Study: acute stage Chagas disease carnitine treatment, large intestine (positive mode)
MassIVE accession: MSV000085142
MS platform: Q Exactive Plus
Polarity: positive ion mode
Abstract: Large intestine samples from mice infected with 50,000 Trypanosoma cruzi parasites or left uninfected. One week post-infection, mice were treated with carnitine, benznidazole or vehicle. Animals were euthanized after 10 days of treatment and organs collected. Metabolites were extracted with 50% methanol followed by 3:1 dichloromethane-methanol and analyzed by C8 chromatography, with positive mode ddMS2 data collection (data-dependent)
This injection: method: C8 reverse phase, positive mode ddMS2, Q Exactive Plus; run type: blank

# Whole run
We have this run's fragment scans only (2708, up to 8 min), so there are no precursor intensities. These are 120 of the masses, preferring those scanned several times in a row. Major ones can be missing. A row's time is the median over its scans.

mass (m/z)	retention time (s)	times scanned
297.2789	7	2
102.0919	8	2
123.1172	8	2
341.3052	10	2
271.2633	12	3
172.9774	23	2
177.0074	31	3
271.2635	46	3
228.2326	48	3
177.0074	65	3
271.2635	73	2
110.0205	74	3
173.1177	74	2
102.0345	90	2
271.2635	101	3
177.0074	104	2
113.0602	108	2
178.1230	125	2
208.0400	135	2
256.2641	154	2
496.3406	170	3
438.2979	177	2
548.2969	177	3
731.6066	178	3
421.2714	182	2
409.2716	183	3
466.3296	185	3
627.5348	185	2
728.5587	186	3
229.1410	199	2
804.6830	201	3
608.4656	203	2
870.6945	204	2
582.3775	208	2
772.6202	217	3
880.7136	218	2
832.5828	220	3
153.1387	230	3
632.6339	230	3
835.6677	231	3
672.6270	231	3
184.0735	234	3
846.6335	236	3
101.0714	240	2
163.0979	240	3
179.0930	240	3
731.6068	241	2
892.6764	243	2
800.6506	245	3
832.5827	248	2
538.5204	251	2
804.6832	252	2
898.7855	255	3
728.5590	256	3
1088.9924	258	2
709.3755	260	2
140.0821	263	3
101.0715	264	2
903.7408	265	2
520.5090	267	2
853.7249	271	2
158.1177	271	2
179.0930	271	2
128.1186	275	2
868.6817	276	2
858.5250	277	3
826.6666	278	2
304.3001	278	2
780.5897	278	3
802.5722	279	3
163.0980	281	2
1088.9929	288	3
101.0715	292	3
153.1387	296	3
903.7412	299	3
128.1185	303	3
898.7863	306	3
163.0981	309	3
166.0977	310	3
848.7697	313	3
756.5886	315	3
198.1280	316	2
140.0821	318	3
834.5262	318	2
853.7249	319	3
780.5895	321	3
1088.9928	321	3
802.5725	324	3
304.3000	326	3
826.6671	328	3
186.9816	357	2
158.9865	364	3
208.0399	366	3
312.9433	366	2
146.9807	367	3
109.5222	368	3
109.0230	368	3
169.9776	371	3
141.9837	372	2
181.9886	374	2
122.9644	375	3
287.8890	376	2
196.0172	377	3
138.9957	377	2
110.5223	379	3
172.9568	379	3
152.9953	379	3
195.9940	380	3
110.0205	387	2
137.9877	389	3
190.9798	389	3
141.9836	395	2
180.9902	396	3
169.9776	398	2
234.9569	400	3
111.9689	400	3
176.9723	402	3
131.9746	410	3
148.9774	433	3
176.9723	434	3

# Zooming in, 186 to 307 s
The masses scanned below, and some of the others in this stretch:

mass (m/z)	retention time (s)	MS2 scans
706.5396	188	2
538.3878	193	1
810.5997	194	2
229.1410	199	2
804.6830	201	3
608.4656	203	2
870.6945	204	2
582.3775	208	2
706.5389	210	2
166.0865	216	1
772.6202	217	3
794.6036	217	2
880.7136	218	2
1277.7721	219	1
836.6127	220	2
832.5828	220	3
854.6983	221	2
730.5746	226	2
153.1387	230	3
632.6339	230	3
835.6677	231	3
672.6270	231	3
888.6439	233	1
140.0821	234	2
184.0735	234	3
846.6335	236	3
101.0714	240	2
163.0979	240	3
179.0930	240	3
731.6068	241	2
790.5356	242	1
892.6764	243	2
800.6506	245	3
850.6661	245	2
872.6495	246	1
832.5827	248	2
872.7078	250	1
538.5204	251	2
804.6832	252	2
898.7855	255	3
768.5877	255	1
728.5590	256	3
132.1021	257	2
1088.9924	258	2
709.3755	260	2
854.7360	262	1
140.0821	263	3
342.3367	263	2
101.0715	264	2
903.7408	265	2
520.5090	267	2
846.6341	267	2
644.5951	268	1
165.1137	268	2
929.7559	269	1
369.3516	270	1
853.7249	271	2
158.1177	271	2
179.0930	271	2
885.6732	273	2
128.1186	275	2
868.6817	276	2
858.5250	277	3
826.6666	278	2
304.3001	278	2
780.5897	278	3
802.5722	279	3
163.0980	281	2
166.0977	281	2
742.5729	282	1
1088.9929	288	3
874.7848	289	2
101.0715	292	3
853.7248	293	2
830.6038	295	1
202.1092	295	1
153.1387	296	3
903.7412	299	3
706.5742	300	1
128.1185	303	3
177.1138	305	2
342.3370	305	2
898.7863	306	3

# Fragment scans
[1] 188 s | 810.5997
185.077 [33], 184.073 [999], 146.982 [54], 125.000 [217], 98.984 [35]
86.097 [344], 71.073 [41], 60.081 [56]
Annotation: C46H85NO8P+; most likely C46H84NO8P as [M+H]+. No structure assigned. Estimated probability 0.94. Likely class: Glycerophospholipids.
Peaks:
60.081 C3H10N+
86.097 C5H12N+
125.000 C2H6O4P+
184.073 C5H15NO4P+

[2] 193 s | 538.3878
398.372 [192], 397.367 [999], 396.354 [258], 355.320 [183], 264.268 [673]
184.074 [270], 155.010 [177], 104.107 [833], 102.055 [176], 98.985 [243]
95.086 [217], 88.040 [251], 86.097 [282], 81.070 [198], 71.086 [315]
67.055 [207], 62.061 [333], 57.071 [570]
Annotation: The ion is C27H57NO7P+. Estimated probability 0.99. Likely class: Glycerophospholipids.
Peaks:
57.071 C4H9+
62.061 C2H8NO+
67.055 C5H7+
71.086 C5H11+
81.070 C6H9+
86.097 C5H12N+
88.040 C3H6NO2+
95.086 C7H11+
98.985 H4O4P+
102.055 C4H8NO2+
104.107 C5H14NO+
155.010 C3H8O5P+
184.074 C5H15NO4P+
264.268 C18H34N+
355.320 C22H43O3+ loss of C5H14NO4P

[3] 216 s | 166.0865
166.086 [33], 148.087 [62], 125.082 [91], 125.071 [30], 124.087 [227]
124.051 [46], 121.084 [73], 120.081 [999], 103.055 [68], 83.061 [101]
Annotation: [M+H]+ of C9H11NO2, probably Phenylalanine, NC(Cc1ccccc1)C(=O)O. Estimated probability 0.88. Likely class: Carboxylic acids and derivatives.
Peaks:
103.055 C8H7+ loss of CH5NO2
120.081 C8H10N+ phenylalanine immonium
166.086 precursor
Possible structures for C9H11NO2 [M+H]+ (probability):
Phenylalanine, NC(Cc1ccccc1)C(=O)O, p=88%
none of these, p=12%

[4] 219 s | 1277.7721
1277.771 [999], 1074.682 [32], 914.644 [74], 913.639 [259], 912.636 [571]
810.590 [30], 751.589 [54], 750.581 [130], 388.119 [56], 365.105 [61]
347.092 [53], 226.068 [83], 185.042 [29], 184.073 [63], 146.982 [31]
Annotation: Ion formula probably C62H114N2NaO23+.

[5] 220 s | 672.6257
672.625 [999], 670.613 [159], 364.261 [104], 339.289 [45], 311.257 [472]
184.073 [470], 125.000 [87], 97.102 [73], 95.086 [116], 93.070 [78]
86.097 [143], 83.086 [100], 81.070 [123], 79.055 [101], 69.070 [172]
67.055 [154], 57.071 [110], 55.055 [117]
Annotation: Fragments with one fitting formula: 97.102 C7H13+, 95.086 C7H11+, 93.070 C7H9+, 86.097 C5H12N+, 83.086 C6H11+, 81.070 C6H9+, 79.055 C6H7+, 69.070 C5H9+, 67.055 C5H7+. No formula scored well. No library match.

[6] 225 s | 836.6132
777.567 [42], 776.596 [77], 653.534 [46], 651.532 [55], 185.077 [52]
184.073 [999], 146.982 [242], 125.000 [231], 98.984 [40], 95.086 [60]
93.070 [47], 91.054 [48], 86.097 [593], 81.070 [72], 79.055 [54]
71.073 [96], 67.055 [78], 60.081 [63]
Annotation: Ion formula probably C46H88NNaO8P+. Another ion of the same compound would help confirm this. Estimated probability 0.71.
Peaks:
60.081 C3H10N+
67.055 C5H7+
79.055 C6H7+
81.070 C6H9+
86.097 C5H12N+
91.054 C7H7+
93.070 C7H9+
95.086 C7H11+
146.982 C2H5NaO4P+

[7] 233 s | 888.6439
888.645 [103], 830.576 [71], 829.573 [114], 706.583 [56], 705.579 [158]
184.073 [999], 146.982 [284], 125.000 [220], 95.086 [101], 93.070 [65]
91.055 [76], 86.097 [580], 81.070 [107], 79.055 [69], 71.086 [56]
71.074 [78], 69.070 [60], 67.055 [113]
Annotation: Mass differences fit C3H9N to 829.573. Fragments with one fitting formula: 95.086 C7H11+, 93.070 C7H9+, 91.055 C7H7+, 86.097 C5H12N+, 81.070 C6H9+, 79.055 C6H7+, 71.086 C5H11+, 69.070 C5H9+, 67.055 C5H7+. No formula scored well. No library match.

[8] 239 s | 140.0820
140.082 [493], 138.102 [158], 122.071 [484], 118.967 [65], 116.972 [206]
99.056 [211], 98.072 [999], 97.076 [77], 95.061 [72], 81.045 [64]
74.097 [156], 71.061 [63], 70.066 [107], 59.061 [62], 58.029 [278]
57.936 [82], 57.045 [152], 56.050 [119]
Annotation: C6H10N3O+; most likely C6H9N3O as [M+H]+. No structure assigned. Estimated probability 0.86.
Peaks:
56.050 C3H6N+ loss of C3H4N2O
57.045 C2H5N2+ loss of C4H5NO
58.029 C2H4NO+ loss of C4H6N2
59.061 C2H7N2+ loss of C4H3NO
70.066 C4H8N+ loss of C2H2N2O
71.061 C3H7N2+ loss of C3H3NO
81.045 C4H5N2+ loss of C2H5NO
95.061 C5H7N2+ loss of CH3NO
97.076 C5H9N2+ loss of HNCO
98.072 C4H8N3+ loss of C2H2O
99.056 C4H7N2O+ loss of C2H3N
122.071 C6H8N3+ loss of H2O
140.082 precursor

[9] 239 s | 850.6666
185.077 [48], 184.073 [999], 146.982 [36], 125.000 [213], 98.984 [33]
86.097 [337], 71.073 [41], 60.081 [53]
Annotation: Probably PC O-42:5, C50H92NO7P, as [M+H]+. Estimated probability 0.89.
Peaks:
60.081 C3H10N+
86.097 C5H12N+
125.000 C2H6O4P+
184.073 C5H15NO4P+

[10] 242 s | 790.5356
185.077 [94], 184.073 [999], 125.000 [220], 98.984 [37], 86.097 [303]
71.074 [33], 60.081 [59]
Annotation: Ion formula probably C45H77NO8P+. A better scan would help confirm this. Estimated probability 0.60.
Peaks:
60.081 C3H10N+
86.097 C5H12N+
125.000 C2H6O4P+
184.073 C5H15NO4P+

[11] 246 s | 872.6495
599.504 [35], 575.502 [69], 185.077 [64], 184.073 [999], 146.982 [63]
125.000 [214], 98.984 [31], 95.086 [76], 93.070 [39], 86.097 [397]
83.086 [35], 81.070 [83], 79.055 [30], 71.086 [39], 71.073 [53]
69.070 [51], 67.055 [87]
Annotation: Comes out with scan 9, and the two masses fit one molecule, C50H92NO7P, as [M+H]+ there and [M+Na]+ here. From this scan alone: Fragments with one fitting formula: 95.086 C7H11+, 86.097 C5H12N+, 81.070 C6H9+, 69.070 C5H9+, 67.055 C5H7+. No formula scored well. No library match.

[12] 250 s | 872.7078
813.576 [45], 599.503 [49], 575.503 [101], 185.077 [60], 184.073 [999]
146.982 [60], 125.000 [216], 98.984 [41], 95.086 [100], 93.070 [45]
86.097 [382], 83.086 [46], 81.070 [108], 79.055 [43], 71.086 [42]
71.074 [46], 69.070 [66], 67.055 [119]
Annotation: Fragments with one fitting formula: 95.086 C7H11+, 86.097 C5H12N+, 81.070 C6H9+, 69.070 C5H9+, 67.055 C5H7+. No formula scored well. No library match.

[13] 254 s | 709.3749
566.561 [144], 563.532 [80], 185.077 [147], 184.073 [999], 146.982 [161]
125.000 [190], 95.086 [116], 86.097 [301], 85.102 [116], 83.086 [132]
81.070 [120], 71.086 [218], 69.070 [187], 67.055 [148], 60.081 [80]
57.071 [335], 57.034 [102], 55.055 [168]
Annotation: Fragments with one fitting formula: 95.086 C7H11+, 86.097 C5H12N+, 85.102 C6H13+, 83.086 C6H11+, 81.070 C6H9+, 71.086 C5H11+, 69.070 C5H9+, 67.055 C5H7+, 60.081 C3H10N+, 57.071 C4H9+, 57.034 C3H5O+. No formula scored well. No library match.

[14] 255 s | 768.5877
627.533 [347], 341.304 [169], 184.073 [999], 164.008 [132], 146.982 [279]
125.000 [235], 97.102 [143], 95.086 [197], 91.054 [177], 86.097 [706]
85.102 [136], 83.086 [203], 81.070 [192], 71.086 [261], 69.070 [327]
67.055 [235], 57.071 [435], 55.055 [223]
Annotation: Ion formula probably C44H83NO7P+. Estimated probability 0.85. Likely class: Glycerophospholipids.
Peaks:
55.055 C4H7+
57.071 C4H9+
67.055 C5H7+
69.070 C5H9+
71.086 C5H11+
81.070 C6H9+
83.086 C6H11+
85.102 C6H13+
86.097 C5H12N+
91.054 C7H7+
95.086 C7H11+
97.102 C7H13+
125.000 C2H6O4P+
184.073 C5H15NO4P+

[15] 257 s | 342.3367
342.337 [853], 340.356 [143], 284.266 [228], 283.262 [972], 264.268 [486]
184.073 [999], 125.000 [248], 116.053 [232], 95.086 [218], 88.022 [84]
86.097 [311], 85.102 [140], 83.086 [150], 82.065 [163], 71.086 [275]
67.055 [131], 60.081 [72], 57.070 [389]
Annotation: Mass differences fit C3H9N to 283.262. Fragments with one fitting formula: 95.086 C7H11+, 86.097 C5H12N+, 85.102 C6H13+, 83.086 C6H11+, 82.065 C5H8N+, 71.086 C5H11+, 67.055 C5H7+, 60.081 C3H10N+, 57.070 C4H9+. No formula scored well. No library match.

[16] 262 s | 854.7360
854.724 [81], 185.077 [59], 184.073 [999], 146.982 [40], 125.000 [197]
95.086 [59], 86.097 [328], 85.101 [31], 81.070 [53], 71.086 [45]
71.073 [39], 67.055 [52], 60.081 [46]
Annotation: Fragments with one fitting formula: 95.086 C7H11+, 86.097 C5H12N+, 81.070 C6H9+, 67.055 C5H7+. No formula scored well. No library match.

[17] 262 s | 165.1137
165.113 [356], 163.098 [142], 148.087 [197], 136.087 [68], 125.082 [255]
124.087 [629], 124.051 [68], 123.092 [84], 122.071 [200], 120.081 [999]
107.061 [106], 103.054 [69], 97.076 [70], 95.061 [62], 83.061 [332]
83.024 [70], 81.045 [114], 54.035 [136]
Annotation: The ion is C8H13N4+. Estimated probability 1.00.
Peaks:
54.035 C3H4N+ loss of C5H9N3
81.045 C4H5N2+ loss of C4H8N2
83.061 C4H7N2+ loss of C4H6N2
95.061 C5H7N2+ loss of C3H6N2
97.076 C5H9N2+ loss of C3H4N2
107.061 C6H7N2+ loss of C2H6N2
122.071 C6H8N3+ loss of C2H5N
123.092 C7H11N2+ loss of CH2N2
124.087 C6H10N3+ loss of C2H3N
125.082 C5H9N4+ loss of C3H4
136.087 C7H10N3+ loss of CH3N
148.087 C8H10N3+ loss of NH3
165.113 precursor

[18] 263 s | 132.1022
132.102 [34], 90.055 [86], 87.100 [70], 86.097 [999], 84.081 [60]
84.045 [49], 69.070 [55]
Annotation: Tentatively Leucine, CC(C)CC(N)C(=O)O or a related isomer (C6H13NO2, [M+H]+). Estimated probability 0.64. Likely class: Carboxylic acids and derivatives.
Peaks:
69.070 C5H9+ loss of CH5NO2
84.045 C4H6NO+
84.081 C5H10N+ loss of CH4O2
86.097 C5H12N+ loss of CH2O2
90.055 C3H8NO2+ loss of C3H6
132.102 precursor

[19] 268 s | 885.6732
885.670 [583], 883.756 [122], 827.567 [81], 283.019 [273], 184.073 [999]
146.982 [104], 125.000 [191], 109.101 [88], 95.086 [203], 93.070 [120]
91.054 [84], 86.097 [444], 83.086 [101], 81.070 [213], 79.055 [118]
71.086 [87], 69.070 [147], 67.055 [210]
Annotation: Fragments with one fitting formula: 109.101 C8H13+, 95.086 C7H11+, 93.070 C7H9+, 91.054 C7H7+, 86.097 C5H12N+, 83.086 C6H11+, 81.070 C6H9+, 79.055 C6H7+, 71.086 C5H11+, 69.070 C5H9+, 67.055 C5H7+. No formula scored well. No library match.

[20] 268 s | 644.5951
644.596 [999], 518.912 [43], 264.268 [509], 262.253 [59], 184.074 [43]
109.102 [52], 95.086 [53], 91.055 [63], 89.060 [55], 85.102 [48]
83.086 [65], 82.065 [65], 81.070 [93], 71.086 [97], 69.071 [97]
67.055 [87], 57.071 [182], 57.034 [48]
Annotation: Ion formula probably C40H79NNaO3+. Estimated probability 0.57.
Peaks:
57.034 C3H5O+
57.071 C4H9+
67.055 C5H7+
69.071 C5H9+
71.086 C5H11+
81.070 C6H9+
82.065 C5H8N+
83.086 C6H11+
85.102 C6H13+
91.055 C7H7+
95.086 C7H11+
109.102 C8H13+
262.253 C18H32N+
644.596 precursor

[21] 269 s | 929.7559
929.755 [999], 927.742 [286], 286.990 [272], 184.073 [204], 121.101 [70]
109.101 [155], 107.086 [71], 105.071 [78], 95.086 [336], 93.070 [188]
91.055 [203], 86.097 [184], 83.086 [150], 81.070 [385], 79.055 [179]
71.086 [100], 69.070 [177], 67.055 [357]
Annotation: Fragments with one fitting formula: 121.101 C9H13+, 109.101 C8H13+, 107.086 C8H11+, 105.071 C8H9+, 95.086 C7H11+, 93.070 C7H9+, 91.055 C7H7+, 86.097 C5H12N+, 83.086 C6H11+, 81.070 C6H9+, 79.055 C6H7+, 71.086 C5H11+, 69.070 C5H9+, 67.055 C5H7+. Possible markers: 91.055 (benzyl or tropylium). No formula scored well. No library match.

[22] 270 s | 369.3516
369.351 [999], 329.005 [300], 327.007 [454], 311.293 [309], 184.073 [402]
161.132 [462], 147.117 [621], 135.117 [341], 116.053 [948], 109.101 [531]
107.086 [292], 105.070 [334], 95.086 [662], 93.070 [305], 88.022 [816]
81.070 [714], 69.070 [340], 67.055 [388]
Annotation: Fragments with one fitting formula: 161.132 C12H17+, 147.117 C11H15+, 135.117 C10H15+, 109.101 C8H13+, 107.086 C8H11+, 105.070 C8H9+, 95.086 C7H11+, 93.070 C7H9+, 81.070 C6H9+, 69.070 C5H9+, 67.055 C5H7+. No formula scored well. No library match.

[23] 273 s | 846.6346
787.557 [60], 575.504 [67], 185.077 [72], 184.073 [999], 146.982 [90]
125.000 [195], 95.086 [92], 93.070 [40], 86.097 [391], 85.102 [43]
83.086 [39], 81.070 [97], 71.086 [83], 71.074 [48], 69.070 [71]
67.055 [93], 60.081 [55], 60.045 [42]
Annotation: Ion formula probably C48H90NNaO7P+. Estimated probability 0.88. Likely class: Glycerophospholipids. Another ion of the same compound would help confirm this.
Peaks:
60.045 C2H6NO+
60.081 C3H10N+
67.055 C5H7+
69.070 C5H9+
71.086 C5H11+
81.070 C6H9+
85.102 C6H13+
86.097 C5H12N+
93.070 C7H9+
95.086 C7H11+
146.982 C2H5NaO4P+

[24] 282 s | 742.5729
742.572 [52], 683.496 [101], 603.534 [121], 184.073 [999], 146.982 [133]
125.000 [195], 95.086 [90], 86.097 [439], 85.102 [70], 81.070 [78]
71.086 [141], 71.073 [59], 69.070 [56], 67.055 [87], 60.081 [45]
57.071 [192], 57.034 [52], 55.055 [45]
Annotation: The ion is C40H82NNaO7P+. Estimated probability 0.95. Likely class: Glycerophospholipids. Another ion of the same compound would help confirm this.
Peaks:
55.055 C4H7+
57.034 C3H5O+
57.071 C4H9+
60.081 C3H10N+
67.055 C5H7+
69.070 C5H9+
71.086 C5H11+
81.070 C6H9+
85.102 C6H13+
86.097 C5H12N+
95.086 C7H11+
146.982 C2H5NaO4P+
742.572 precursor

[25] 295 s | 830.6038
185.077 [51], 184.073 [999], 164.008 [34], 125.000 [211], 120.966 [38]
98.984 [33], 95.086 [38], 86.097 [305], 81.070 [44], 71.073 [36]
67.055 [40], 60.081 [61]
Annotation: The ion is best explained as C49H85NO7P+.
Peaks:
60.081 C3H10N+
81.070 C6H9+
86.097 C5H12N+
125.000 C2H6O4P+
184.073 C5H15NO4P+

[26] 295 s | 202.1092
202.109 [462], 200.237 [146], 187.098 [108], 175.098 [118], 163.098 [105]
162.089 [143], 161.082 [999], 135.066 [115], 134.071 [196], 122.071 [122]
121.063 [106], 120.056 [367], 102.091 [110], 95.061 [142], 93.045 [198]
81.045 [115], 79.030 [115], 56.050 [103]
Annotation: The ion is C10H12N5+. Estimated probability 0.99.
Peaks:
56.050 C3H6N+ loss of C7H6N4
79.030 C4H3N2+ loss of C6H9N3
81.045 C4H5N2+ loss of C6H7N3
93.045 C5H5N2+ loss of C5H7N3
95.061 C5H7N2+ loss of C5H5N3
120.056 C6H6N3+ loss of C4H6N2
121.063 C6H7N3+•
122.071 C6H8N3+ loss of C4H4N2
134.071 C7H8N3+ loss of C3H4N2
135.066 C6H7N4+ loss of C4H5N
161.082 C8H9N4+ loss of C2H3N
163.098 C8H11N4+ loss of C2HN
175.098 C9H11N4+ loss of HCN
202.109 precursor

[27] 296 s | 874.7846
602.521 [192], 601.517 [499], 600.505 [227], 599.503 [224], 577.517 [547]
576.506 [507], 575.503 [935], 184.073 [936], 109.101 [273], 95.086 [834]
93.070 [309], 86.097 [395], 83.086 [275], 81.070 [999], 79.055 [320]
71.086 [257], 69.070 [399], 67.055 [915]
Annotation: Level 4: C55H104NO6+.
Peaks:
67.055 C5H7+
69.070 C5H9+
71.086 C5H11+
79.055 C6H7+
81.070 C6H9+
83.086 C6H11+
86.097 C5H12N+
93.070 C7H9+
95.086 C7H11+
109.101 C8H13+

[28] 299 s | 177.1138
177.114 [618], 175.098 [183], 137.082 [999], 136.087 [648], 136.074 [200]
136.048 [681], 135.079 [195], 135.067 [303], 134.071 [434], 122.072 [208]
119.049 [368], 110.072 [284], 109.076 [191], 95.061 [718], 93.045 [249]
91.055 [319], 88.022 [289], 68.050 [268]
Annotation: The ion is C9H13N4+. Estimated probability 0.99.
Peaks:
68.050 C4H6N+ loss of C5H7N3
91.055 C7H7+ loss of C2H6N4
93.045 C5H5N2+ loss of C4H8N2
95.061 C5H7N2+ loss of C4H6N2
109.076 C6H9N2+ loss of C3H4N2
110.072 C5H8N3+ loss of C4H5N
122.072 C6H8N3+ loss of C3H5N
134.071 C7H8N3+ loss of C2H5N
135.067 C6H7N4+ loss of C3H6
135.079 C7H9N3+•
136.074 C6H8N4+•
136.087 C7H10N3+ loss of C2H3N
137.082 C6H9N4+ loss of C3H4
177.114 precursor

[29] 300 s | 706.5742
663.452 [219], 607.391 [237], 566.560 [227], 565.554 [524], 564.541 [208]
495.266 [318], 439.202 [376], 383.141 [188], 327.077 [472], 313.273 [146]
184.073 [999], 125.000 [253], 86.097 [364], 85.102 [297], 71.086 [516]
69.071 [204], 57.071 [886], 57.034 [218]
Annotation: The ion is C39H81NO7P+. Estimated probability 0.93. Likely class: Glycerophospholipids.
Peaks:
57.034 C3H5O+
57.071 C4H9+
69.071 C5H9+
71.086 C5H11+
85.102 C6H13+
86.097 C5H12N+
125.000 C2H6O4P+
184.073 C5H15NO4P+
313.273 C19H37O3+

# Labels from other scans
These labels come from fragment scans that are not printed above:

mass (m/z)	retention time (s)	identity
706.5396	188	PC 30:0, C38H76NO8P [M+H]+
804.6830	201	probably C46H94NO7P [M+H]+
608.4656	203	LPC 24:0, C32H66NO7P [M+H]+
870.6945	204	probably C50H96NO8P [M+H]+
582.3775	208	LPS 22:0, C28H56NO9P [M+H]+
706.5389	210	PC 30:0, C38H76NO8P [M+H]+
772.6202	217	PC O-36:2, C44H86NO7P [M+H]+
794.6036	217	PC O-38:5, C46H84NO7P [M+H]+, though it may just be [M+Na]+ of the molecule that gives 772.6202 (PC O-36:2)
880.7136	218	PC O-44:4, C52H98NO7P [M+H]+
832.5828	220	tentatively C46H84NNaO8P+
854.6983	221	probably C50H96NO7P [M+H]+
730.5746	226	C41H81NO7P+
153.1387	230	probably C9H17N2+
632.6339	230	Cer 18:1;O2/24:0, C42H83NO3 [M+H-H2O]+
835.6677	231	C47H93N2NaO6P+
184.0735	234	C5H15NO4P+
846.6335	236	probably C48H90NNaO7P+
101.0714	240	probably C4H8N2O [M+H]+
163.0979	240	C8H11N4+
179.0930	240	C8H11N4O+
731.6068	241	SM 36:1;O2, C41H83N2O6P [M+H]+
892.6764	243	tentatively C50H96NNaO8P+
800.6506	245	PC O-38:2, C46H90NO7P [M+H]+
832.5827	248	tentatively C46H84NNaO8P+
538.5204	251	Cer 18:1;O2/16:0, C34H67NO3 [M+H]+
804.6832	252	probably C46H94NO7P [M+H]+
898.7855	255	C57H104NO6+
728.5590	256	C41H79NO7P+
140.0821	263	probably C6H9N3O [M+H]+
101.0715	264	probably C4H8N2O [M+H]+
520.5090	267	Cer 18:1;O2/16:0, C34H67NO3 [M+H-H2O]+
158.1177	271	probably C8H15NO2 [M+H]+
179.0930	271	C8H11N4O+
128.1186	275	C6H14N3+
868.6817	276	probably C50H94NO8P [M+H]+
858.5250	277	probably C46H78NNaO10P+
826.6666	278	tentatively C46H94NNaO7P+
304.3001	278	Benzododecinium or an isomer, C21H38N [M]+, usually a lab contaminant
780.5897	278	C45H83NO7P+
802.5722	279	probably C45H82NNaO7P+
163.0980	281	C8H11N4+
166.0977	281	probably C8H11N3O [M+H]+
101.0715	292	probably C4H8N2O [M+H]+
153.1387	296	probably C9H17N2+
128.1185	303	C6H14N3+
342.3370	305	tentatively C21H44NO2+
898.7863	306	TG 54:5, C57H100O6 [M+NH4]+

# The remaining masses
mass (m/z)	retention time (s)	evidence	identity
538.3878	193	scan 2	C27H57NO7P+
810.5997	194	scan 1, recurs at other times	probably C46H84NO8P [M+H]+ (perhaps background, or a peak's tail)
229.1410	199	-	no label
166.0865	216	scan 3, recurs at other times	likely Phenylalanine, C9H11NO2 [M+H]+ (perhaps background, or a peak's tail)
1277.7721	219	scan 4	tentatively C62H114N2NaO23+
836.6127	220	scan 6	tentatively C46H88NNaO8P+
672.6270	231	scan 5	no label
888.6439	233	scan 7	no label
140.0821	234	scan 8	probably C6H9N3O [M+H]+
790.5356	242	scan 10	tentatively C45H77NO8P+
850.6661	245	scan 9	likely PC O-42:5, C50H92NO7P [M+H]+
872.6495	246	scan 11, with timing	probably [M+Na]+ of the molecule that gives 850.6661 (likely PC O-42:5)
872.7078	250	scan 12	no label
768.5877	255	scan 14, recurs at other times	tentatively C44H83NO7P+ (perhaps background, or a peak's tail)
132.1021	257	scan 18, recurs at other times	tentatively Leucine or an isomer, C6H13NO2 [M+H]+ (perhaps background, or a peak's tail)
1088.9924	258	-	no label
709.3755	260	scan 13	no label
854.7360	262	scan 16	no label
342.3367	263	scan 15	no label
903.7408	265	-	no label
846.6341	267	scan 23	tentatively C48H90NNaO7P+
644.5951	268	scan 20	tentatively C40H79NNaO3+
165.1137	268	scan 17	C8H13N4+
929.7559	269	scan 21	no label
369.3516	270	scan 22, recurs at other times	no label (perhaps background, or a peak's tail)
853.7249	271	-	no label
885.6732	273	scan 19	no label
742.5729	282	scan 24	probably C40H82NNaO7P+
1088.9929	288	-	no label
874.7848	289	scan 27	C55H104NO6+
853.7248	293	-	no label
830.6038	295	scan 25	C49H85NO7P+
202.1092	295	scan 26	C10H12N5+
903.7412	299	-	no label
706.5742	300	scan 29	C39H81NO7P+
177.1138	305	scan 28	C9H13N4+

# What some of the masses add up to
- At 245 s, 2 masses probably come from one molecule, likely PC O-42:5 (C50H92NO7P): 850.6661 [M+H]+ and 872.6495 [M+Na]+.